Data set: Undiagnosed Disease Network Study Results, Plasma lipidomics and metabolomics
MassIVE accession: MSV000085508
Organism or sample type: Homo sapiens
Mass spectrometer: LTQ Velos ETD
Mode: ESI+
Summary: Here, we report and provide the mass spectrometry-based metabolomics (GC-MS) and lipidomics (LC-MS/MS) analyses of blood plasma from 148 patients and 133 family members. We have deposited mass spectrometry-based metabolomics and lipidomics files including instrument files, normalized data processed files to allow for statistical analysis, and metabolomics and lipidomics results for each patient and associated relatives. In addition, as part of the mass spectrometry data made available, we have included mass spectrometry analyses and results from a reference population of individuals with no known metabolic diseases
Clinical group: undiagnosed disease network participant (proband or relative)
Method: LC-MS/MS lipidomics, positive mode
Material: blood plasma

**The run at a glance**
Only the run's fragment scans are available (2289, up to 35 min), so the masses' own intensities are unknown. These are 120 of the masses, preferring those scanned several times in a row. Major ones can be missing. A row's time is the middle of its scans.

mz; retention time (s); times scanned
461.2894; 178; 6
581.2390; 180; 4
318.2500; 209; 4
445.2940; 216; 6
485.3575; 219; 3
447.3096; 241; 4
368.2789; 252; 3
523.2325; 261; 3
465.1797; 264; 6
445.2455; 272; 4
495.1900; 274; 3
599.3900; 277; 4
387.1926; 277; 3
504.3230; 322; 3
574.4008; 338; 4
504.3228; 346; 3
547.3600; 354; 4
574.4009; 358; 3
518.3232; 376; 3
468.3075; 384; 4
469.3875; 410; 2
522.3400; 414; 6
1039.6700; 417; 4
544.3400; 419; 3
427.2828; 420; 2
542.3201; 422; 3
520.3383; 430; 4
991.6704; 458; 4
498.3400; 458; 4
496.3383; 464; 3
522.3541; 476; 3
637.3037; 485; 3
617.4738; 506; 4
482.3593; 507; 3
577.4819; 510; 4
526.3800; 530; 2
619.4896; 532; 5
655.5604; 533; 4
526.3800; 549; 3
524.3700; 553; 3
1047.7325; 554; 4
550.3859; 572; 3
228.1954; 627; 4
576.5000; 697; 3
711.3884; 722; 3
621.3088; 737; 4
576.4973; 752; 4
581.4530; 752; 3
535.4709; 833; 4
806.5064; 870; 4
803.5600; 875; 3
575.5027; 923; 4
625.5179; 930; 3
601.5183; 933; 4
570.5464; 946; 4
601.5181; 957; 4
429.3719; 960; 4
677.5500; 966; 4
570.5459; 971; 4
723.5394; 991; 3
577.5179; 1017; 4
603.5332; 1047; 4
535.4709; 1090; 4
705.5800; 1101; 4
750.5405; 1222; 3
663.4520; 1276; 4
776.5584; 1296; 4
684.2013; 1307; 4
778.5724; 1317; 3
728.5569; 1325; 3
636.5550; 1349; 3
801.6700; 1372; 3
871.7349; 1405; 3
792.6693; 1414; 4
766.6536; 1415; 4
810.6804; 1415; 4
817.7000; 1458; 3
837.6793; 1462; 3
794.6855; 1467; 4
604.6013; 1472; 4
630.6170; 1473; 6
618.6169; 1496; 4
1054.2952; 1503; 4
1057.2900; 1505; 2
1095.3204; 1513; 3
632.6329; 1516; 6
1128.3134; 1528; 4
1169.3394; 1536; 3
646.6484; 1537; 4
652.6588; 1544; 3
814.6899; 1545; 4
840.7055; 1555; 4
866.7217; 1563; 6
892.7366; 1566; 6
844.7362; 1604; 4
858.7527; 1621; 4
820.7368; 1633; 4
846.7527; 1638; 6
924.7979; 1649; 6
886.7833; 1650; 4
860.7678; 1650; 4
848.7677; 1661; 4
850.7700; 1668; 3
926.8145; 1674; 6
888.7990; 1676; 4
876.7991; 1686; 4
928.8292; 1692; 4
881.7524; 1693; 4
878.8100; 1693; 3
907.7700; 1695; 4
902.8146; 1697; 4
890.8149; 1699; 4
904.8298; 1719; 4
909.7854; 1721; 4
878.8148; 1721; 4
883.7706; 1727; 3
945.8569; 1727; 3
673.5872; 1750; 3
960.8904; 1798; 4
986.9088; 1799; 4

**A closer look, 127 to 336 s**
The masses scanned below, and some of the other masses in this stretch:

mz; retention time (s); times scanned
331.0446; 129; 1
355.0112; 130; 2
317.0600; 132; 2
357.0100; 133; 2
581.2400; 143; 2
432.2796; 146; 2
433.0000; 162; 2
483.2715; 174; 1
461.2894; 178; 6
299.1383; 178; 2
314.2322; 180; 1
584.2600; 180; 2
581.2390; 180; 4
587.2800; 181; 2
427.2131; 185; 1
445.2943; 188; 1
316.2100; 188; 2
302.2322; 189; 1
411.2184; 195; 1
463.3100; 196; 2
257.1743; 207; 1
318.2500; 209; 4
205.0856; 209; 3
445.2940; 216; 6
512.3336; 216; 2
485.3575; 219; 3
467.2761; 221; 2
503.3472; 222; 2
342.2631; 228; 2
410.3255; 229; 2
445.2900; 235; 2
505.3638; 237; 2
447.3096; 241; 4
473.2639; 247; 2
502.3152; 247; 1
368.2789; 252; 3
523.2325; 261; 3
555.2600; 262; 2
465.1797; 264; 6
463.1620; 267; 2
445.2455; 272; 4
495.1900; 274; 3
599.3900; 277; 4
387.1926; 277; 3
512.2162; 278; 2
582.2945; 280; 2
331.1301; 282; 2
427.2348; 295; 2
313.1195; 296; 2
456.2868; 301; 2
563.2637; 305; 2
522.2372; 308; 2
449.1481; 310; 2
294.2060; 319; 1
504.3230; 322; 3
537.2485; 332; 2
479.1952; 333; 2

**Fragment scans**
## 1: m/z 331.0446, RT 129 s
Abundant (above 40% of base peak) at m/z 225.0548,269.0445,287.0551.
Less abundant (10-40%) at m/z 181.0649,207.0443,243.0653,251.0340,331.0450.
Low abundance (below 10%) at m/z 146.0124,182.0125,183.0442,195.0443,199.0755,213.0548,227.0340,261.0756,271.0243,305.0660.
Formula only (level 4): ion C16H11O8+; adduct uncertain.
Annotated peaks: m/z 331.0450 precursor | m/z 287.0551 C15H11O6+ | m/z 269.0445 C15H9O5+ | m/z 243.0653 C14H11O4+ | m/z 227.0340 C13H7O4+ | m/z 225.0548 C14H9O3+ | m/z 199.0755 C13H11O2+ | m/z 183.0442 C12H7O2+ | m/z 181.0649 C13H9O+

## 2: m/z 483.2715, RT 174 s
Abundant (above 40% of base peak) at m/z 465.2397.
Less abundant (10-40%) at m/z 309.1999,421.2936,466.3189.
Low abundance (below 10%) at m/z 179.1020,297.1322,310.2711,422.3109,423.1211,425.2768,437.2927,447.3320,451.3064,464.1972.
Ion formula C27H40NaO6+; adduct and structure open. Another ion of the same compound would help confirm this. Some main peaks are unassigned, so the spectrum may be mixed.

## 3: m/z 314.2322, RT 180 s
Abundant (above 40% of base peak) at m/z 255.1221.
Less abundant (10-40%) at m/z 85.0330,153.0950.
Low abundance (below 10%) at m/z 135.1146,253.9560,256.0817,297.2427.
Best ion formula, uncertain: C17H32NO4+. A better scan would help confirm this. Some main peaks are unassigned, so the spectrum may be mixed.

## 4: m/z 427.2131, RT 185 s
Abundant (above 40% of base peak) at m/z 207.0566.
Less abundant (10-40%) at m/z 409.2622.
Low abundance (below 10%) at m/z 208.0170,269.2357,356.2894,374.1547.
Ion C23H28FN4O3+, likely [M+H]+ of C23H27FN4O3; structure open.
Chance of each structure for C23H27FN4O3 [M+H]+: 11% Paliperidone, Cc1nc2n(c(=O)c1CCN1CCC(c3noc4cc(F)ccc34)CC1)CCCC2O | 89% not listed
Annotated peaks: m/z 207.0566 C10H8FN2O2+

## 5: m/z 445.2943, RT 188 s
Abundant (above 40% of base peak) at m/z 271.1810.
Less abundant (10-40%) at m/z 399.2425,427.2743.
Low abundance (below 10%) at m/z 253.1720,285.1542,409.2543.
Ion formula C27H41O5+; adduct and structure open. A better scan would help confirm this. Some main peaks are unassigned, so the spectrum may be mixed.

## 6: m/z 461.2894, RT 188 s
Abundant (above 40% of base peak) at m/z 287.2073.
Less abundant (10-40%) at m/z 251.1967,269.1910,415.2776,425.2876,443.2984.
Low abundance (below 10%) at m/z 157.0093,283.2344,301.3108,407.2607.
Ion formula C27H41O6+; adduct and structure open. A better scan would help confirm this. Some main peaks are unassigned, so the spectrum may be mixed.

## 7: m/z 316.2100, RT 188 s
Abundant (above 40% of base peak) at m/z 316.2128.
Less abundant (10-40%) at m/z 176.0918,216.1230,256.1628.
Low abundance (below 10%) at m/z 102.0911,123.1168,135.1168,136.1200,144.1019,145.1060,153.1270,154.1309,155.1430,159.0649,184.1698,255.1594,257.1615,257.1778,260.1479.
Ion C16H30NO5+, likely [M+H]+ of C16H29NO5; structure open.
Chance of each structure for C16H29NO5 [M+H]+: 37% COC(=O)CCC(=O)OCCN1C(C)(C)CC(O)CC1(C)C | 17% C=C(CC(=O)OC)OOCCN1C(C)(C)CC(O)CC1(C)C | 46% not listed
Annotated peaks: m/z 316.2128 precursor | m/z 255.1594 C14H23O4+ | m/z 216.1230 C10H18NO4+ | m/z 176.0918 C7H14NO4+ | m/z 159.0649 C7H11O4+ | m/z 144.1019 C7H14NO2+ | m/z 135.1168 C10H15+ | m/z 102.0911 C5H12NO+

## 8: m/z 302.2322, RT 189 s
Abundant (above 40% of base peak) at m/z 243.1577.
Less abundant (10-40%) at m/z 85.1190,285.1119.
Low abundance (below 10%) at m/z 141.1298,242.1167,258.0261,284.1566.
Best ion formula, uncertain: C16H32NO4+.

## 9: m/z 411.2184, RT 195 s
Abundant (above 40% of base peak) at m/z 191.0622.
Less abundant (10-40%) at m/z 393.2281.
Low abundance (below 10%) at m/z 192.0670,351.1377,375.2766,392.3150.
Best ion formula, uncertain: C23H28FN4O2+.
Chance of each structure for C23H27FN4O2 [M+H]+: 18% Risperidone, Cc1nc2n(c(=O)c1CCN1CCC(c3noc4cc(F)ccc34)CC1)CCCC2 | 82% not listed
Annotated peaks: m/z 191.0622 C10H8FN2O+

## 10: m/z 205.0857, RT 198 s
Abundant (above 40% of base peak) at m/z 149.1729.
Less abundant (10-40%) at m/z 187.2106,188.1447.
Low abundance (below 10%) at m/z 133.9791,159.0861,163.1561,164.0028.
Ion formula C12H13O3+; adduct and structure open. A better scan would help confirm this. Some main peaks are unassigned, so the spectrum may be mixed.

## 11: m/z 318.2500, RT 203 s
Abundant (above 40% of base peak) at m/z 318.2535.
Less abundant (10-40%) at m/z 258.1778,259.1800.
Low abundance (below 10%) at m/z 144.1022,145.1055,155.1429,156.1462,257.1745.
Small ions: 155.1429 C10H19O+.

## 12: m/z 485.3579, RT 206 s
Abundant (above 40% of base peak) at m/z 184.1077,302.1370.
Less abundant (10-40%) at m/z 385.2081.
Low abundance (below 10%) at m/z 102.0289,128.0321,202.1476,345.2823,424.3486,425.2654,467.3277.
Ion formula C26H49N2O6+; adduct and structure open. A better scan would help confirm this.

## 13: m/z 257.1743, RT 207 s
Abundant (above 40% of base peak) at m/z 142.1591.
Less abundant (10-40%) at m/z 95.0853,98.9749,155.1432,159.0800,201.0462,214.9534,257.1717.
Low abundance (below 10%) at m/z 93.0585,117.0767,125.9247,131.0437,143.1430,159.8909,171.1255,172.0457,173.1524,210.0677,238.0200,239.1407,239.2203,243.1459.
Best ion formula, uncertain: C14H25O4+. May be an in-source fragment.

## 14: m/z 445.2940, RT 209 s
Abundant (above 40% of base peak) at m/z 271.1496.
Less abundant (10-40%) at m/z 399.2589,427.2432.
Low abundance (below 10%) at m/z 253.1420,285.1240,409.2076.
Ion formula C27H41O5+; adduct and structure open. A better scan would help confirm this. Some main peaks are unassigned, so the spectrum may be mixed.

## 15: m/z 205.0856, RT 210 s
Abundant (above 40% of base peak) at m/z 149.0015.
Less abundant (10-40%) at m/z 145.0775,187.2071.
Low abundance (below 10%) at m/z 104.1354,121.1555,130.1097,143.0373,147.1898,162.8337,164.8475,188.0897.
Best ion formula, uncertain: C12H13O3+. A better scan would help confirm this. Some main peaks are unassigned, so the spectrum may be mixed.

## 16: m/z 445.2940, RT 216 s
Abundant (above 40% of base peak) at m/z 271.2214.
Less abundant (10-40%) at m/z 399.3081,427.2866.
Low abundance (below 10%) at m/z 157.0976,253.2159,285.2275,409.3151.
Ion formula C27H41O5+; adduct and structure open. A better scan would help confirm this. Some main peaks are unassigned, so the spectrum may be mixed.

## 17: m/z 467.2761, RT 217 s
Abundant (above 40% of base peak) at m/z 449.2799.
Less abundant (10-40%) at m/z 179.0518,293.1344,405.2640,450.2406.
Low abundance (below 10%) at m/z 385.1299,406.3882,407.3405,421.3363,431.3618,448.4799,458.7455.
Ion formula C27H40NaO5+; adduct and structure open. Another ion of the same compound would help confirm this. Some main peaks are unassigned, so the spectrum may be mixed.

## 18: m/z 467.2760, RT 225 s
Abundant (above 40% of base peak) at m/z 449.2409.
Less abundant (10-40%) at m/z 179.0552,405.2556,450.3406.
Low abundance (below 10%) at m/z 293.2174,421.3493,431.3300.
Ion formula C27H40NaO5+; adduct and structure open. Another ion of the same compound would help confirm this. Some main peaks are unassigned, so the spectrum may be mixed.

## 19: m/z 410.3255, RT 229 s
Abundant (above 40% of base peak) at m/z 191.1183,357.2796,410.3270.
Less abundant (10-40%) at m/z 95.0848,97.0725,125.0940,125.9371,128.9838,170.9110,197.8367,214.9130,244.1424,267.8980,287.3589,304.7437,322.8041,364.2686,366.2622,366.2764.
Best ion formula, uncertain: C24H44NO4+.

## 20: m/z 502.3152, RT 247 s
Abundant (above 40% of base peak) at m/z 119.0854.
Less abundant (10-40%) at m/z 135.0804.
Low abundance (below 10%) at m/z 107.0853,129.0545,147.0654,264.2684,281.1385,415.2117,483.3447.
Level 4: C29H44NO6+.
Annotated peaks: m/z 264.2684 C18H34N+ | m/z 135.0804 C9H11O+ | m/z 119.0854 C9H11+

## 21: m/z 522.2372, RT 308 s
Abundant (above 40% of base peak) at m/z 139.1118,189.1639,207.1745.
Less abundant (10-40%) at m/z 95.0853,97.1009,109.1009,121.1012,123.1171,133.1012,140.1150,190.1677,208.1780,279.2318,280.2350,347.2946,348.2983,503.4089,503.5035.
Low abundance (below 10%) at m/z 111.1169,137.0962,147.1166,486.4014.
Small ions: 147.1166 C11H15+, 139.1118 C9H15O+, 137.0962 C9H13O+, 133.1012 C10H13+, 123.1171 C9H15+, 121.1012 C9H13+, 111.1169 C8H15+, 109.1009 C8H13+, 97.1009 C7H13+, 95.0853 C7H11+.

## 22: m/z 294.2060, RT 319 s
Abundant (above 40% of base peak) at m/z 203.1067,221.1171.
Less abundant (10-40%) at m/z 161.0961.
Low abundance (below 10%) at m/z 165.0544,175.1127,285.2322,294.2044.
Ion formula C17H28NO3+; adduct and structure open. Class: Benzene and substituted derivatives.
Annotated peaks: m/z 294.2044 precursor | m/z 221.1171 C13H17O3+ | m/z 161.0961 C11H13O+

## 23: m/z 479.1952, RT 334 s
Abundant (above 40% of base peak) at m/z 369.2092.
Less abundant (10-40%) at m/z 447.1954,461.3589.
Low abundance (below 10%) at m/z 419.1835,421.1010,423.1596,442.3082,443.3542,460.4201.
Formula candidates: C30H27N2O4+ 0.25.

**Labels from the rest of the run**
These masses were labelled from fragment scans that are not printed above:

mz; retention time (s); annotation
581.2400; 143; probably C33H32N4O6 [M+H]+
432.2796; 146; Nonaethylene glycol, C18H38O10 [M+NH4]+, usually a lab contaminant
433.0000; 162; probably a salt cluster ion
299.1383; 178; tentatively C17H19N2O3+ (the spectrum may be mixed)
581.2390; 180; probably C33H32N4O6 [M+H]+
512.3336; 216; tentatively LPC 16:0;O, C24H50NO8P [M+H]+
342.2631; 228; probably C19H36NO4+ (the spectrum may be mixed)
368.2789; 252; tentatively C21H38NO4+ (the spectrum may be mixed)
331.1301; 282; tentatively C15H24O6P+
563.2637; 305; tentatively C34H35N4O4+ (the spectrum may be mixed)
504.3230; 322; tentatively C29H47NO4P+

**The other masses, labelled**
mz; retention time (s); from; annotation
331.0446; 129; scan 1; C16H11O8+
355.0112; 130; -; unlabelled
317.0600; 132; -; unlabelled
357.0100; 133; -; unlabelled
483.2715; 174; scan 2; probably C27H40NaO6+ (the spectrum may be mixed)
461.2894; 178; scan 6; probably C27H41O6+ (the spectrum may be mixed)
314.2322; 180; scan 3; tentatively C17H32NO4+ (the spectrum may be mixed)
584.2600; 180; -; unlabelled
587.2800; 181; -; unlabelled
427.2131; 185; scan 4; probably C23H27FN4O3 [M+H]+
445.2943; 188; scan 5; probably C27H41O5+ (the spectrum may be mixed)
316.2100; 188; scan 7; probably C16H29NO5 [M+H]+
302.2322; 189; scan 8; tentatively C16H32NO4+
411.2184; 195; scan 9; tentatively C23H28FN4O2+
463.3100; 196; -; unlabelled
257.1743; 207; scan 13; tentatively C14H25O4+
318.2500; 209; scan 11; unlabelled
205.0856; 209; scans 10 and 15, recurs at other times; probably C12H13O3+ (the spectrum may be mixed) (perhaps background, or a peak's tail)
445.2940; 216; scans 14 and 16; probably C27H41O5+ (the spectrum may be mixed)
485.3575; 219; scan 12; probably C26H49N2O6+
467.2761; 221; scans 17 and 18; probably C27H40NaO5+ (the spectrum may be mixed)
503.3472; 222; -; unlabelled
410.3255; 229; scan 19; tentatively C24H44NO4+
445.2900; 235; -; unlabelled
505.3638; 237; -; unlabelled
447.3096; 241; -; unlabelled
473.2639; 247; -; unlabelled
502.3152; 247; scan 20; C29H44NO6+
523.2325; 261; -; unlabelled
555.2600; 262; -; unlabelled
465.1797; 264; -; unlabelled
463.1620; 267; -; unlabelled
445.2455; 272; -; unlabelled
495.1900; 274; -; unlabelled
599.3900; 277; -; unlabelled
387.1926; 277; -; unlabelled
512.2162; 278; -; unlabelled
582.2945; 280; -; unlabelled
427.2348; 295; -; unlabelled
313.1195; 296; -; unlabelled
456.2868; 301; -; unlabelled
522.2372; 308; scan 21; unlabelled
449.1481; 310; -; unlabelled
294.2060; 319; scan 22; C17H28NO3+
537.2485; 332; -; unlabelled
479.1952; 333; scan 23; unlabelled